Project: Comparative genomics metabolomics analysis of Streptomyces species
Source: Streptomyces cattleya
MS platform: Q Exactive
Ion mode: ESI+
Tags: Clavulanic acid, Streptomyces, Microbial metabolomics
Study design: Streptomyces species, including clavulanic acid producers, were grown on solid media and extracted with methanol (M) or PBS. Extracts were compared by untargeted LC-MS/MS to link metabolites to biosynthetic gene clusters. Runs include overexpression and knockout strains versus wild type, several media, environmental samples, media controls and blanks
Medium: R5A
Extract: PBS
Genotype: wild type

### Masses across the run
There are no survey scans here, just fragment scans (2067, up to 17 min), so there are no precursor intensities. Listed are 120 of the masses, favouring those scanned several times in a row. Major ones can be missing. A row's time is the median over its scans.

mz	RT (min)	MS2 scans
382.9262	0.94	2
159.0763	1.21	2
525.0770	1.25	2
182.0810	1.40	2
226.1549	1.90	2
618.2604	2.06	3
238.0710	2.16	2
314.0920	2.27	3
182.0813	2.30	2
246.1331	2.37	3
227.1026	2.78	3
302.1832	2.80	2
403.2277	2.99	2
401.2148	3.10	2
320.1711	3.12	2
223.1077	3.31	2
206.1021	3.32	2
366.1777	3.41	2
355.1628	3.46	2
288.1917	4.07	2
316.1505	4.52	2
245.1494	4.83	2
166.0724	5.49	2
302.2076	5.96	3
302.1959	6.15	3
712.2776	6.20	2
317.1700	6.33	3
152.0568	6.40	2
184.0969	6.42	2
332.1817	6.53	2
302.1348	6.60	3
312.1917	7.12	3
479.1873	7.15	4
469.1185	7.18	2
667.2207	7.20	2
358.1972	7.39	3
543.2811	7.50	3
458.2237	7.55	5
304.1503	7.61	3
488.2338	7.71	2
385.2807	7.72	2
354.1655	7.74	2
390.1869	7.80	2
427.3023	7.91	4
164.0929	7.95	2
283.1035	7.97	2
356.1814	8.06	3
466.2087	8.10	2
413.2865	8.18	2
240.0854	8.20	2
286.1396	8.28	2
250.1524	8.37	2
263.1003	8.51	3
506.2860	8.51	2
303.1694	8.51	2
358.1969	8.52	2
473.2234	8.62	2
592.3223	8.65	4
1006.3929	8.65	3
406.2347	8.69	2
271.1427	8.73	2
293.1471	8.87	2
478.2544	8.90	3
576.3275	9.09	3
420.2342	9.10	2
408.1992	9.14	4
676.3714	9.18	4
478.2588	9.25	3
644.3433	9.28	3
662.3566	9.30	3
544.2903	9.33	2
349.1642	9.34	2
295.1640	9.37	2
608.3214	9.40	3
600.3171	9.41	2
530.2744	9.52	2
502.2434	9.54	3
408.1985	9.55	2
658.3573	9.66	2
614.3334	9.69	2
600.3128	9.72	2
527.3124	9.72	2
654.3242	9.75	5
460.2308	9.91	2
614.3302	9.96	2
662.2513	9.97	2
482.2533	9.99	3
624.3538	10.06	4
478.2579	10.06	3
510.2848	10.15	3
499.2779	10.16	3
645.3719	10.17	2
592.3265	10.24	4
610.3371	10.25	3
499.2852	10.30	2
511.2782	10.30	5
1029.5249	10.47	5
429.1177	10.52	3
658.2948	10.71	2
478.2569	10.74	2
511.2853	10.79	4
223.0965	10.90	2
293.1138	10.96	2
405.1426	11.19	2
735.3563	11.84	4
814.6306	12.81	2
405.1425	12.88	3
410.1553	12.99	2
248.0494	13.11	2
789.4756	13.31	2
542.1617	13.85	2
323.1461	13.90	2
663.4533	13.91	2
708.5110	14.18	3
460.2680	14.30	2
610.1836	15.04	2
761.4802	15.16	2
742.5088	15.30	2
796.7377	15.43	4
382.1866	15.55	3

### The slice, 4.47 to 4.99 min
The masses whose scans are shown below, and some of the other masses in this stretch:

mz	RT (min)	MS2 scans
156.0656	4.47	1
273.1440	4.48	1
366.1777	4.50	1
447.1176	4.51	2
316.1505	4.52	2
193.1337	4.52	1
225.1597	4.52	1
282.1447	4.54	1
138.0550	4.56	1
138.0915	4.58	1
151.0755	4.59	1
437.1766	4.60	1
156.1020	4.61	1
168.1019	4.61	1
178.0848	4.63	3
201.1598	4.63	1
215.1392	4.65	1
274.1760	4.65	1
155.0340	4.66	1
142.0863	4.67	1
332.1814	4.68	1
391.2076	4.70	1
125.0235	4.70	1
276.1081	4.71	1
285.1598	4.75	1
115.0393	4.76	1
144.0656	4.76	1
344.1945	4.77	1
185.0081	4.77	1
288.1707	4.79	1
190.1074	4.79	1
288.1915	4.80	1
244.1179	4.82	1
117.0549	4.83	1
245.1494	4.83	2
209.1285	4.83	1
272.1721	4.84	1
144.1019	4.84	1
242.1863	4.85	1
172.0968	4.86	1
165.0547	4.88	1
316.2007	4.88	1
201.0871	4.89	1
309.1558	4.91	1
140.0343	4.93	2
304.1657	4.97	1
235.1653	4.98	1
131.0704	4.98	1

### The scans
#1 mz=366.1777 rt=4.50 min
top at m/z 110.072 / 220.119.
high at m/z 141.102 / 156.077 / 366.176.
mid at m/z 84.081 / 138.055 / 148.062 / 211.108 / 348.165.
Losses from the precursor: C6H10O4 to 220.119. Formula candidates: C16H24N5O5+, score 0.69. Top candidate: [M+H]+ of C16H23N5O5. If C16H24N5O5+: assigned product ions: 211.108 C10H15N2O3+, 156.077 C6H10N3O2+, 148.062 C6H6N5+, 141.102 C7H13N2O+, 138.055 C7H8NO2+, 110.072 C5H8N3+, 84.081 C5H10N+. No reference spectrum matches.

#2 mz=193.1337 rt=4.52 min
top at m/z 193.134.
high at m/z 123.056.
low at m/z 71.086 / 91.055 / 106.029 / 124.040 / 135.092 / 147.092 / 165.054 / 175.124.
Ion formula C11H17N2O+; adduct and structure open. (p = 0.99). Likely class: Pyridines and derivatives.
Fragment ions: 193.134 C11H17N2O+ (precursor); 175.124 C11H15N2+ (loss of H2O); 147.092 C9H11N2+ (loss of C2H6O); 135.092 C8H11N2+ (loss of C3H6O); 123.056 C6H7N2O+ (loss of C5H10); 106.029 C6H4NO+ (loss of C5H13N); 91.055 C7H7+ (loss of C4H10N2O); 71.086 C5H11+ (loss of C6H6N2O)

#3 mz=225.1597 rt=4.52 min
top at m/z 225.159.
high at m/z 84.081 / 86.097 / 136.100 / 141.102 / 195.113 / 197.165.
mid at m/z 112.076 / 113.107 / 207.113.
Ion C12H21N2O2+, likely [M+H]+ of C12H20N2O2; structure open. (p = 0.77).
Fragment ions: 225.159 C12H21N2O2+ (precursor); 197.165 C11H21N2O+ (loss of CO); 195.113 C10H15N2O2+ (loss of C2H6); 141.102 C7H13N2O+ (loss of C5H8O); 136.100 C8H12N2+•; 113.107 C6H13N2+ (loss of C6H8O2); 112.076 C6H10NO+ (loss of C6H11NO); 86.097 C5H12N+ (loss of C7H9NO2); 84.081 C5H10N+ (loss of C7H11NO2)

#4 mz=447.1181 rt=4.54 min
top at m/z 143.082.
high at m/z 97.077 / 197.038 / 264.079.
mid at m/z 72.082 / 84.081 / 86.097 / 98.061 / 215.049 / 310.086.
[M+H]+ of C16H22N4O9S; best candidate, uncertain: Cephamycin C, COC1(NC(=O)CCCC(N)C(=O)O)C(=O)N2C(C(=O)O)=C(COC(N)=O)CSC21. (p = 0.67).
Fragment ions: 310.086 C13H16N3O4S+ (loss of C3H7NO5); 143.082 C6H11N2O2+; 98.061 C5H8NO+; 97.077 C5H9N2+; 86.097 C5H12N+; 84.081 C5H10N+; 72.082 C4H10N+
Candidates for C16H22N4O9S [M+H]+, with the chance of each: Cephamycin C, COC1(NC(=O)CCCC(N)C(=O)O)C(=O)N2C(C(=O)O)=C(COC(N)=O)CSC21: 67%; other: 33%

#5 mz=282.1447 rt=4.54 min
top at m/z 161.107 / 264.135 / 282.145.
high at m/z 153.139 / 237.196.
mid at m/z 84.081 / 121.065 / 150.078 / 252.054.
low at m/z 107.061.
Ion C13H20N3O4+, likely [M+H]+ of C13H19N3O4; structure open. (p = 0.82).
Fragment ions: 282.145 C13H20N3O4+ (precursor); 264.135 C13H18N3O3+ (loss of H2O); 161.107 C10H13N2+ (loss of C3H7NO4); 153.139 C9H17N2+ (loss of C4H3NO4); 121.065 C8H9O+ (loss of C5H11N3O3); 107.061 C6H7N2+ (loss of C7H13NO4); 84.081 C5H10N+ (loss of C8H10N2O4)

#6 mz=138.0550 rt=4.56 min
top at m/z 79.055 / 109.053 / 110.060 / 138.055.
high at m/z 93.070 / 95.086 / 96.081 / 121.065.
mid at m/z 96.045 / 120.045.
Ion formula C7H8NO2+; adduct and structure open. (p = 0.99).
Fragment ions: 138.055 C7H8NO2+ (precursor); 120.045 C7H6NO+ (loss of H2O); 110.060 C6H8NO+ (loss of CO); 109.053 C6H7NO+•; 96.045 C5H6NO+ (loss of C2H2O); 79.055 C6H7+ (loss of CHNO2)

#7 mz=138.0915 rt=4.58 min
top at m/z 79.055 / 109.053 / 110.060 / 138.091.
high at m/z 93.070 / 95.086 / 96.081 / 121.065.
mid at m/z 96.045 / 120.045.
Ion formula C8H12NO+; adduct and structure open. (p = 0.98).
Fragment ions: 138.091 C8H12NO+ (precursor); 121.065 C8H9O+ (loss of NH3); 110.060 C6H8NO+ (loss of C2H4); 109.053 C6H7NO+•; 96.081 C6H10N+ (loss of C2H2O); 96.045 C5H6NO+ (loss of C3H6); 95.086 C7H11+ (loss of HNCO); 93.070 C7H9+ (loss of CH3NO); 79.055 C6H7+ (loss of C2H5NO)

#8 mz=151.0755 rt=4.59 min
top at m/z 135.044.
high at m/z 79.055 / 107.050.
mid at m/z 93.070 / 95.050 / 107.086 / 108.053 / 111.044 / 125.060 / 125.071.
Ion formula C9H11O2+; adduct and structure open. (p = 1.00).
Fragment ions: 135.044 C8H7O2+ (loss of CH4); 125.060 C7H9O2+ (loss of C2H2); 111.044 C6H7O2+ (loss of C3H4); 107.086 C8H11+ (loss of CO2); 107.050 C7H7O+ (loss of C2H4O); 95.050 C6H7O+ (loss of C3H4O); 93.070 C7H9+ (loss of C2H2O2); 79.055 C6H7+ (loss of C3H4O2)
Candidates for C9H12O3 [M+H-H2O]+, with the chance of each: 2,6-Dimethoxy-4-methylphenol, COc1cc(C)cc(OC)c1O: 16%; 1,2,4-Trimethoxybenzene, COc1ccc(OC)c(OC)c1: 6%; 1,2,3-trimethoxybenzene, COc1cccc(OC)c1OC: 3%; other: 75%

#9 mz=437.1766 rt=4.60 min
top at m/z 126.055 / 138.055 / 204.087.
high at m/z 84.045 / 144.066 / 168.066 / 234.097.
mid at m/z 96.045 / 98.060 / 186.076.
Tentatively (NAG)(anMUR)-None, CC(=O)NC1C(OC2C3COC(O3)C(N)C2OC(C)C(=O)O)OC(CO)C(O)C1O or a related isomer (C17H28N2O11, [M+H]+). (p = 0.61).
Fragment ions: 234.097 C9H16NO6+; 204.087 C8H14NO5+; 186.076 C8H12NO4+; 168.066 C8H10NO3+; 144.066 C6H10NO3+; 138.055 C7H8NO2+; 126.055 C6H8NO2+; 98.060 C5H8NO+; 96.045 C5H6NO+; 84.045 C4H6NO+
Candidates for C17H28N2O11 [M+H]+, with the chance of each: (NAG)(anMUR)-None, CC(=O)NC1C(OC2C3COC(O3)C(N)C2OC(C)C(=O)O)OC(CO)C(O)C1O: 10%; other: 90%

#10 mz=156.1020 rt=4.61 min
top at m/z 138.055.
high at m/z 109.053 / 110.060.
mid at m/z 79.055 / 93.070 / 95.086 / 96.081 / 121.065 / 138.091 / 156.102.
Ion C8H14NO2+, likely [M+H]+ of C8H13NO2; structure open. Much of the strong signal is not assigned to this ion.

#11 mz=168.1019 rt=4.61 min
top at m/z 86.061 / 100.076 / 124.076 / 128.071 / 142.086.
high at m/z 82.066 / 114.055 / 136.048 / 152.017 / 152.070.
Ion formula C9H14NO2+; adduct and structure open. (p = 0.99).
Fragment ions: 152.070 C8H10NO2+ (loss of CH4); 142.086 C7H12NO2+ (loss of C2H2); 128.071 C6H10NO2+ (loss of C3H4); 124.076 C7H10NO+ (loss of C2H4O); 114.055 C5H8NO2+ (loss of C4H6); 100.076 C5H10NO+ (loss of C4H4O); 86.061 C4H8NO+ (loss of C5H6O); 82.066 C5H8N+ (loss of C4H6O2)

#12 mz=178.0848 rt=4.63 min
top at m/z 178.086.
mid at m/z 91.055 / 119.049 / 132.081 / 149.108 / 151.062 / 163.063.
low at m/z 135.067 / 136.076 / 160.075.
Losses from the precursor: H2O to 160.075. Fragments with one fitting formula: 151.062 C6H7N4O+, 136.076 C8H10NO+, 135.067 C6H7N4+, 132.081 C9H10N+, 91.055 C7H7+. Commonly read as 136.076 (tyrosine immonium), 91.055 (benzyl or tropylium), though other structures fit. Formula: undetermined. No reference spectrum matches.

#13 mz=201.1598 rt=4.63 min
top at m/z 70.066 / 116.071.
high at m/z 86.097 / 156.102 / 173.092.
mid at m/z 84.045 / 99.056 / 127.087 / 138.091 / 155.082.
Ion C10H21N2O2+, likely [M+H]+ of C10H20N2O2; structure open. (p = 0.72).
Fragment ions: 156.102 C8H14NO2+ (loss of C2H7N); 138.091 C8H12NO+; 127.087 C6H11N2O+ (loss of C4H10O); 116.071 C5H10NO2+ (loss of C5H11N); 99.056 C4H7N2O+ (loss of C6H14O); 86.097 C5H12N+ (loss of C5H9NO2); 84.045 C4H6NO+ (loss of C6H15NO); 70.066 C4H8N+ (loss of C6H13NO2)

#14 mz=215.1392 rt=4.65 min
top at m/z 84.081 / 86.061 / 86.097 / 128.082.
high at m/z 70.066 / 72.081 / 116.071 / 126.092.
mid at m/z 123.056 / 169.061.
Ion C10H19N2O3+, likely [M+H]+ of C10H18N2O3; structure open. (p = 0.75).
Fragment ions: 126.092 C7H12NO+ (loss of C3H7NO2); 116.071 C5H10NO2+ (loss of C5H9NO); 86.097 C5H12N+ (loss of C5H7NO3); 86.061 C4H8NO+ (loss of C6H11NO2); 84.081 C5H10N+ (loss of C5H9NO3); 72.081 C4H10N+ (loss of C6H9NO3); 70.066 C4H8N+ (loss of C6H11NO3)

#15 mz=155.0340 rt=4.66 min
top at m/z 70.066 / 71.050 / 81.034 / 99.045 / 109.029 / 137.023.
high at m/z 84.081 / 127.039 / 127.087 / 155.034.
Losses from the precursor: H2O to 137.023, CO to 127.039, CH2O2 to 109.029, C2H2O3 to 81.034. Fragments with one fitting formula: 127.039 C6H7O3+, 109.029 C6H5O2+, 99.045 C5H7O2+, 81.034 C5H5O+. Formula: undetermined. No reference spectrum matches.

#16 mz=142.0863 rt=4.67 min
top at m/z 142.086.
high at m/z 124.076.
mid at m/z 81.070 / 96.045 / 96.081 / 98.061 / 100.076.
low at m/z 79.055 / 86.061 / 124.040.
Ion formula C7H12NO2+; adduct and structure open. (p = 1.00).
Fragment ions: 142.086 C7H12NO2+ (precursor); 124.076 C7H10NO+ (loss of H2O); 100.076 C5H10NO+ (loss of C2H2O); 98.061 C5H8NO+ (loss of C2H4O); 96.081 C6H10N+ (loss of CH2O2); 96.045 C5H6NO+ (loss of C2H6O); 86.061 C4H8NO+ (loss of C3H4O); 81.070 C6H9+ (loss of CH3NO2); 79.055 C6H7+ (loss of CH5NO2)

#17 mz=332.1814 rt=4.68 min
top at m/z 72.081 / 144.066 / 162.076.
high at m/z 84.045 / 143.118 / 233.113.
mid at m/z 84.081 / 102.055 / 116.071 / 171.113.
Ion C14H26N3O6+, likely [M+H]+ of C14H25N3O6; structure open. (p = 0.98).
Fragment ions: 233.113 C9H17N2O5+ (loss of C5H9NO); 171.113 C8H15N2O2+ (loss of C6H11NO4); 162.076 C6H12NO4+ (loss of C8H14N2O2); 144.066 C6H10NO3+ (loss of C8H16N2O3); 143.118 C7H15N2O+ (loss of C7H11NO5); 116.071 C5H10NO2+; 102.055 C4H8NO2+; 84.081 C5H10N+; 84.045 C4H6NO+; 72.081 C4H10N+

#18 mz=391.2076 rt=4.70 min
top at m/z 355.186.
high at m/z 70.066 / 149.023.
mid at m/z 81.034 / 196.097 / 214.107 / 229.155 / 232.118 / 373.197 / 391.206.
Ion C17H31N2O8+, likely [M+H]+ of C17H30N2O8; structure open. (p = 0.97).
Fragment ions: 391.206 C17H31N2O8+ (precursor); 373.197 C17H29N2O7+ (loss of H2O); 355.186 C17H27N2O6+ (loss of 2 H2O); 232.118 C10H18NO5+ (loss of C7H13NO3); 229.155 C11H21N2O3+ (loss of C6H10O5); 214.107 C10H16NO4+ (loss of C7H15NO4); 196.097 C10H14NO3+ (loss of C7H17NO5); 149.023 C8H5O3+; 81.034 C5H5O+; 70.066 C4H8N+
Candidates for C17H30N2O8 [M+H]+, with the chance of each: CC(C)CC(NC(=O)C1CCCN1CC(=O)C(O)C(O)C(O)CO)C(=O)O (in silico): 6%; CCC(C)C(NC(=O)C1CCCN1CC(=O)C(O)C(O)C(O)CO)C(=O)O (in silico): 5%; other: 89%

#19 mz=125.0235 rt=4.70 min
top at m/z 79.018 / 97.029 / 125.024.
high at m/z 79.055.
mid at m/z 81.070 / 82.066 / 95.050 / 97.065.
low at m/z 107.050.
Ion C6H5O3+, likely [M+H]+ of C6H4O3; structure open. (p = 0.72).
Fragment ions: 125.024 C6H5O3+ (precursor); 97.029 C5H5O2+ (loss of CO); 79.018 C5H3O+ (loss of CH2O2)
Candidates for C6H4O3 [M+H]+, with the chance of each: 2,5-Furandicarboxaldehyde, O=Cc1ccc(C=O)o1: 12%; 6-oxopyran-3-carbaldehyde, O=Cc1ccc(=O)oc1: 4%; 2-(5-oxofuran-2-ylidene)acetaldehyde, O=CC=C1C=CC(=O)O1: 4%; 7,8-dioxabicyclo[4.2.0]octa-1,3,5-trien-2-ol, Oc1cccc2ooc12: 3%; other: 77%

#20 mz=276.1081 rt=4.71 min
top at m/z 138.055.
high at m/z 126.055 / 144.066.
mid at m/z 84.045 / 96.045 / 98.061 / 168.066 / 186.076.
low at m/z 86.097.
[M+H-H2O]+ of C11H19NO8, probably N-Acetylmuramic Acid, CC(=O)NC1C(O)OC(CO)C(O)C1OC(C)C(=O)O. (p = 0.77). Likely class: Organooxygen compounds.
Fragment ions: 186.076 C8H12NO4+ (loss of C3H6O3); 168.066 C8H10NO3+ (loss of C3H8O4); 144.066 C6H10NO3+ (loss of C5H8O4); 138.055 C7H8NO2+ (loss of C4H10O5); 126.055 C6H8NO2+ (loss of C5H10O5); 98.061 C5H8NO+ (loss of C6H10O6); 96.045 C5H6NO+ (loss of C6H12O6); 86.097 C5H12N+ (loss of C6H6O7); 84.045 C4H6NO+ (loss of C7H12O6)
Candidates, with the chance of each: N-Acetylmuramic Acid, CC(=O)NC1C(O)OC(CO)C(O)C1OC(C)C(=O)O as [M+H-H2O]+: 77%; CC(O)=NC1C2OCC(O2)C(O)C1OC(C)C(=O)O as [M+H]+: 13%; other: 10%

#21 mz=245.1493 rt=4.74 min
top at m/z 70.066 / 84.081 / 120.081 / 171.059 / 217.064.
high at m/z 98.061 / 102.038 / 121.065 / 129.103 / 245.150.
Tentative composition C11H21N2O4+. (p = 0.84). Likely class: Carboxylic acids and derivatives.
Fragment ions: 245.150 C11H21N2O4+ (precursor); 129.103 C6H13N2O+ (loss of C5H8O3); 121.065 C8H9O+; 120.081 C8H10N+; 98.061 C5H8NO+ (loss of C6H13NO3); 84.081 C5H10N+ (loss of C6H11NO4); 70.066 C4H8N+ (loss of C7H13NO4)

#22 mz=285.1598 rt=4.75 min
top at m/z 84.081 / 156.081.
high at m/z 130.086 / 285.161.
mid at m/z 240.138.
C17H21N2O2+ fits the precursor's mass; [M+H]+ of C17H20N2O2. Structure not assigned.
Fragment ions: 285.161 C17H21N2O2+ (precursor); 240.138 C16H18NO+ (loss of CH3NO); 156.081 C11H10N+ (loss of C6H11NO2); 130.086 C6H12NO2+ (loss of C11H9N); 84.081 C5H10N+

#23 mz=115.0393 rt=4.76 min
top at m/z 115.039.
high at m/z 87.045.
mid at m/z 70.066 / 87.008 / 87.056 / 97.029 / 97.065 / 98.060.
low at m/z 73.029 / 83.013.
Losses from the precursor: H2O to 97.029, CO to 87.045, C2H4 to 87.008, CH4O to 83.013. Fragments with one fitting formula: 97.029 C5H5O2+, 87.045 C4H7O2+, 87.008 C3H3O3+, 83.013 C4H3O2+, 73.029 C3H5O2+. Formula: undetermined. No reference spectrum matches.

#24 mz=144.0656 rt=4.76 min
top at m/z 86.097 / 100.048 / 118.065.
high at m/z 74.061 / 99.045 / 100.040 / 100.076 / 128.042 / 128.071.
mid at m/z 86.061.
Ion formula C6H10NO3+; adduct and structure open. Much of the strong signal is not assigned to this ion.

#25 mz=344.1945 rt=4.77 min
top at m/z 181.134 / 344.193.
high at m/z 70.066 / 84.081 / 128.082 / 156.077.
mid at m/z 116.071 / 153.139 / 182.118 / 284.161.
Fragments with one fitting formula: 156.077 C6H10N3O2+, 153.139 C9H17N2+, 128.082 C5H10N3O+, 116.071 C5H10NO2+, 84.081 C5H10N+, 70.066 C4H8N+. Commonly read as 84.081 (lysine or pipecolate immonium), 70.066 (proline immonium), though other structures fit. Formula candidates: C17H27N3NaO3+, score 0.09. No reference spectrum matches.

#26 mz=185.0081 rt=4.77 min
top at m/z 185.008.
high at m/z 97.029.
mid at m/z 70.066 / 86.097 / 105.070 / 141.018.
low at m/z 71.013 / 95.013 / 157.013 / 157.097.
Losses from the precursor: CO2 to 141.018. Fragments with one fitting formula: 157.013 C6H5O5+, 97.029 C5H5O2+, 95.013 C5H3O2+, 71.013 C3H3O2+. Formula: undetermined. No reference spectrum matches.

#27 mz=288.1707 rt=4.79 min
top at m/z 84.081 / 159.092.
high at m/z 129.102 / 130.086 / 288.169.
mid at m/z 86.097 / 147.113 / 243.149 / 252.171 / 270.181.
Ion C16H22N3O2+, likely [M+H]+ of C16H21N3O2; structure open. (p = 0.73).
Fragment ions: 288.169 C16H22N3O2+ (precursor); 243.149 C15H19N2O+ (loss of CH3NO); 159.092 C10H11N2+ (loss of C6H11NO2); 147.113 C6H15N2O2+ (loss of C10H7N); 130.086 C6H12NO2+ (loss of C10H10N2); 129.102 C6H13N2O+ (loss of C10H9NO); 86.097 C5H12N+; 84.081 C5H10N+

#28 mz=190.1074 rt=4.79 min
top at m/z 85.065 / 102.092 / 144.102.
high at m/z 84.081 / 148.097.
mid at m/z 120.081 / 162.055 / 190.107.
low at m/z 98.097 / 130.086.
Ion formula C8H16NO4+; adduct and structure open. (p = 1.00).
Fragment ions: 190.107 C8H16NO4+ (precursor); 148.097 C6H14NO3+ (loss of C2H2O); 144.102 C7H14NO2+ (loss of CH2O2); 130.086 C6H12NO2+ (loss of C2H4O2); 102.092 C5H12NO+ (loss of C3H4O3); 98.097 C6H12N+ (loss of C2H4O4); 85.065 C5H9O+ (loss of C3H7NO3); 84.081 C5H10N+ (loss of C3H6O4)

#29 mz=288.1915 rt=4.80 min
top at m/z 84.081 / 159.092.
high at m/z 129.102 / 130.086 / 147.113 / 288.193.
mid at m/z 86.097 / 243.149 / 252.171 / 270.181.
Ion C13H26N3O4+, likely [M+H]+ of C13H25N3O4; structure open. (p = 0.94). Likely class: Carboxylic acids and derivatives.
Fragment ions: 288.193 C13H26N3O4+ (precursor); 270.181 C13H24N3O3+ (loss of H2O); 252.171 C13H22N3O2+ (loss of 2 H2O); 159.092 C10H11N2+; 147.113 C6H15N2O2+ (loss of C7H11NO2); 130.086 C6H12NO2+ (loss of C7H14N2O2); 129.102 C6H13N2O+ (loss of C7H13NO3); 86.097 C5H12N+; 84.081 C5H10N+

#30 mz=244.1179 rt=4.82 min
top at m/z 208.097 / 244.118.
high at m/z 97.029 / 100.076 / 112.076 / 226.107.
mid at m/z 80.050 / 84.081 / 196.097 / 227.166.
Ion formula C11H18NO5+; adduct and structure open. (p = 0.99).
Fragment ions: 244.118 C11H18NO5+ (precursor); 226.107 C11H16NO4+ (loss of H2O); 208.097 C11H14NO3+ (loss of 2 H2O); 196.097 C10H14NO3+ (loss of CH4O2); 112.076 C6H10NO+ (loss of C5H8O4); 100.076 C5H10NO+ (loss of C6H8O4); 97.029 C5H5O2+ (loss of C6H13NO3); 84.081 C5H10N+ (loss of C6H8O5); 80.050 C5H6N+ (loss of C6H12O5)
Candidates for C11H19NO6 [M+H-H2O]+, with the chance of each: O=C1CCCCN1CC1(O)OC(CO)C(O)C1O (in silico): 9%; O=C1CCCCN1CC1(O)OCC(O)C(O)C1O (in silico): 4%; other: 87%

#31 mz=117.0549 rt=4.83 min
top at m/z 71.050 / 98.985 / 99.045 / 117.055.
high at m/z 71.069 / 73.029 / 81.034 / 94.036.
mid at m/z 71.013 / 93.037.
Losses from the precursor: H2O to 99.045, 2 H2O to 81.034, CH2O2 to 71.050, C2H6O to 71.013. Fragments with one fitting formula: 99.045 C5H7O2+, 73.029 C3H5O2+, 71.050 C4H7O+, 71.013 C3H3O2+. Formula: undetermined. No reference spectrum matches.

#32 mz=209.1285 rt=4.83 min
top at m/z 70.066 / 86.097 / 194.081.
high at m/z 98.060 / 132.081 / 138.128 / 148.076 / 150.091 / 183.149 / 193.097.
Ion formula C11H17N2O2+; adduct and structure open. (p = 0.99). Likely class: Carboxylic acids and derivatives.
Fragment ions: 193.097 C10H13N2O2+ (loss of CH4); 150.091 C9H12NO+ (loss of C2H5NO); 148.076 C9H10NO+ (loss of C2H7NO); 138.128 C9H16N+ (loss of C2HNO2); 132.081 C9H10N+ (loss of C2H7NO2); 98.060 C5H8NO+ (loss of C6H9NO); 86.097 C5H12N+ (loss of C6H5NO2); 70.066 C4H8N+ (loss of C7H9NO2)

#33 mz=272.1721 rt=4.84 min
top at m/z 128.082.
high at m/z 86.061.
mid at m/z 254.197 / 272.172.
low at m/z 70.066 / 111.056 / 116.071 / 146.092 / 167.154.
Tentative composition C11H22N5O3+. (p = 0.53).
Fragment ions: 272.172 C11H22N5O3+ (precursor); 167.154 C10H19N2+ (loss of CH3N3O3); 146.092 C5H12N3O2+ (loss of C6H10N2O); 128.082 C5H10N3O+ (loss of C6H12N2O2); 116.071 C5H10NO2+ (loss of C6H12N4O); 111.056 C5H7N2O+ (loss of C6H15N3O2); 86.061 C4H8NO+ (loss of C7H14N4O2); 70.066 C4H8N+

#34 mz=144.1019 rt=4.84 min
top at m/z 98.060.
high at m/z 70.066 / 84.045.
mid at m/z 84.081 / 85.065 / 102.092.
Ion formula C7H14NO2+; adduct and structure open. (p = 1.00).
Fragment ions: 102.092 C5H12NO+ (loss of C2H2O); 98.060 C5H8NO+ (loss of C2H6O); 85.065 C5H9O+ (loss of C2H5NO); 84.081 C5H10N+ (loss of C2H4O2); 84.045 C4H6NO+ (loss of C3H8O); 70.066 C4H8N+ (loss of C3H6O2)

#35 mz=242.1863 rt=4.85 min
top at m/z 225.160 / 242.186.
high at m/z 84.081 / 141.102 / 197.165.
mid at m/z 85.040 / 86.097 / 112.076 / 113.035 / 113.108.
Ion C12H24N3O2+, likely [M+H]+ of C12H23N3O2; structure open. (p = 0.74).
Fragment ions: 242.186 C12H24N3O2+ (precursor); 225.160 C12H21N2O2+ (loss of NH3); 197.165 C11H21N2O+ (loss of CH3NO); 141.102 C7H13N2O+ (loss of C5H11NO); 113.108 C6H13N2+ (loss of C6H11NO2); 113.035 C4H5N2O2+ (loss of C8H19N); 112.076 C6H10NO+ (loss of C6H14N2O); 86.097 C5H12N+ (loss of C7H12N2O2); 85.040 C3H5N2O+ (loss of C9H19NO); 84.081 C5H10N+ (loss of C7H14N2O2)
Candidates for C12H23N3O2 [M+H]+, with the chance of each: 3-(4-aminobutyl)-6-(2-methylpropyl)piperazine-2,5-dione, CC(C)CC1NC(=O)C(CCCCN)NC1=O: 40%; 3-(4-aminobutyl)-6-[(2S)-butan-2-yl]piperazine-2,5-dione, CCC(C)C1NC(=O)C(CCCCN)NC1=O (in silico): 10%; other: 50%

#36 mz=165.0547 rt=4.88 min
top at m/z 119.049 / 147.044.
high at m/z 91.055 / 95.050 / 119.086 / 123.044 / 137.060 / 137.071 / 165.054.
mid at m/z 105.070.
Ion formula C9H9O3+; adduct and structure open. (p = 1.00).
Fragment ions: 165.054 C9H9O3+ (precursor); 147.044 C9H7O2+ (loss of H2O); 137.060 C8H9O2+ (loss of CO); 123.044 C7H7O2+ (loss of C2H2O); 119.049 C8H7O+ (loss of CH2O2); 95.050 C6H7O+ (loss of C3H2O2); 91.055 C7H7+ (loss of C2H2O3)

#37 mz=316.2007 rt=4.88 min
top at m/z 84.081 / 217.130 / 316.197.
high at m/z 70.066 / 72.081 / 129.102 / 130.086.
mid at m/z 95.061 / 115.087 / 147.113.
Fragments with one fitting formula: 147.113 C6H15N2O2+, 130.086 C6H12NO2+, 129.102 C6H13N2O+, 115.087 C5H11N2O+, 95.061 C5H7N2+, 84.081 C5H10N+, 72.081 C4H10N+. Commonly read as 84.081 (lysine or pipecolate immonium), though other structures fit. Formula: undetermined. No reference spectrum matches.

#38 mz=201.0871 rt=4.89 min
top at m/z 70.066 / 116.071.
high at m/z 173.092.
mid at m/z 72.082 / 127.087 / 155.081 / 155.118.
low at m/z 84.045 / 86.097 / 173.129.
Ion C8H13N2O4+, likely [M+H]+ of C8H12N2O4; structure open. (p = 0.82). Likely class: Carboxylic acids and derivatives.
Fragment ions: 173.092 C7H13N2O3+ (loss of CO); 155.081 C7H11N2O2+ (loss of CH2O2); 127.087 C6H11N2O+ (loss of C2H2O3); 116.071 C5H10NO2+ (loss of C3H3NO2); 86.097 C5H12N+ (loss of C3HNO4); 84.045 C4H6NO+ (loss of C4H7NO3); 72.082 C4H10N+ (loss of C4H3NO4); 70.066 C4H8N+ (loss of C4H5NO4)

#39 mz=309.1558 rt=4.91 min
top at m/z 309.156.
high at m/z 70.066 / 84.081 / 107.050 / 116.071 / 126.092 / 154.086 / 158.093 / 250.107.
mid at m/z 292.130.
Ion C14H21N4O4+, likely [M+H]+ of C14H20N4O4; structure open. (p = 0.96). Likely class: Carboxylic acids and derivatives.
Fragment ions: 309.156 C14H21N4O4+ (precursor); 292.130 C14H18N3O4+ (loss of NH3); 250.107 C13H16NO4+ (loss of CH5N3); 158.093 C6H12N3O2+ (loss of C8H9NO2); 154.086 C8H12NO2+ (loss of C6H9N3O2); 126.092 C7H12NO+ (loss of C7H9N3O3); 116.071 C5H10NO2+ (loss of C9H11N3O2); 107.050 C7H7O+; 84.081 C5H10N+; 70.066 C4H8N+

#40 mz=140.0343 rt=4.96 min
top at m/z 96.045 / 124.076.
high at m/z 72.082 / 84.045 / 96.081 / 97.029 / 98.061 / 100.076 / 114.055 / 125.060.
Ion formula C6H6NO3+; adduct and structure open. This scan alone may not settle the call. Much of the strong signal is not assigned to this ion.

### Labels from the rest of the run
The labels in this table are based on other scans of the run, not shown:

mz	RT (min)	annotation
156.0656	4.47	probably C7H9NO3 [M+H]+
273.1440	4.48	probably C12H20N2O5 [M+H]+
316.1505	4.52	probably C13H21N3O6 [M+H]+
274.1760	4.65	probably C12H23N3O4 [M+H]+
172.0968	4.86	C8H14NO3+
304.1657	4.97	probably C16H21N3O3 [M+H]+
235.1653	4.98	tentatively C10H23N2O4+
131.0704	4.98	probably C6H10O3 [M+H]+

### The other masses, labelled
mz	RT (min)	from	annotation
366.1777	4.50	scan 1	unassigned
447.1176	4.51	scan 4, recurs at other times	tentatively Cephamycin C, C16H22N4O9S [M+H]+ (perhaps background, or a peak's tail)
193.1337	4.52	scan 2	C11H17N2O+
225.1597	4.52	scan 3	probably C12H20N2O2 [M+H]+
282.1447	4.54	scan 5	probably C13H19N3O4 [M+H]+
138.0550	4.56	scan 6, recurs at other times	C7H8NO2+ (perhaps background, or a peak's tail)
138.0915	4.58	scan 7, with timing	probably [M+H-H2O]+ of the molecule that gives 156.1020 (C8H13NO2)
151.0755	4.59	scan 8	C9H11O2+
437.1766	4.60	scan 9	tentatively (NAG)(anMUR)-None or an isomer, C17H28N2O11 [M+H]+
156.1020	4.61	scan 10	probably C8H13NO2 [M+H]+ (the spectrum may be mixed)
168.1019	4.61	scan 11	C9H14NO2+
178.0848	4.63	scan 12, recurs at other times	unassigned (perhaps background, or a peak's tail)
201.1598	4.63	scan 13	probably C10H20N2O2 [M+H]+
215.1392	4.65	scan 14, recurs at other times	probably C10H18N2O3 [M+H]+ (perhaps background, or a peak's tail)
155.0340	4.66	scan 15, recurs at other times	unassigned (perhaps background, or a peak's tail)
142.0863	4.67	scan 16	C7H12NO2+
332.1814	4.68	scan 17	probably C14H25N3O6 [M+H]+
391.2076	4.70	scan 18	probably C17H30N2O8 [M+H]+
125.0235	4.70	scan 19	probably C6H4O3 [M+H]+
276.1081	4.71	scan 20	likely N-Acetylmuramic Acid, C11H19NO8 [M+H-H2O]+
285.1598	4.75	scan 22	probably C17H20N2O2 [M+H]+
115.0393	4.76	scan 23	unassigned
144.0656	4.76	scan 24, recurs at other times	probably C6H10NO3+ (the spectrum may be mixed) (perhaps background, or a peak's tail)
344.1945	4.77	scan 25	unassigned
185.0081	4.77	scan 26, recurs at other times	unassigned (perhaps background, or a peak's tail)
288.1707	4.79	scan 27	probably C16H21N3O2 [M+H]+
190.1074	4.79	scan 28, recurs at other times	C8H16NO4+ (perhaps background, or a peak's tail)
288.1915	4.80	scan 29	probably C13H25N3O4 [M+H]+
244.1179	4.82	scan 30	C11H18NO5+
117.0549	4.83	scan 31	unassigned
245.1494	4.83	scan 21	tentatively C11H21N2O4+
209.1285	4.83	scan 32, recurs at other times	C11H17N2O2+ (perhaps background, or a peak's tail)
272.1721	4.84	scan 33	tentatively C11H22N5O3+
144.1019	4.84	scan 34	C7H14NO2+
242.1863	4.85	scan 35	probably C12H23N3O2 [M+H]+
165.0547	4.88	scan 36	C9H9O3+
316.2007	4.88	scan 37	unassigned
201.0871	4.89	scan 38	probably C8H12N2O4 [M+H]+
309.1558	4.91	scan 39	probably C14H20N4O4 [M+H]+
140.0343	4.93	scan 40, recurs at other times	probably C6H6NO3+ (the spectrum may be mixed) (perhaps background, or a peak's tail)

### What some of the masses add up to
- At 4.61 min, 2 masses probably come from one molecule, C8H13NO2: 156.1020 [M+H]+ and 138.0915 [M+H-H2O]+.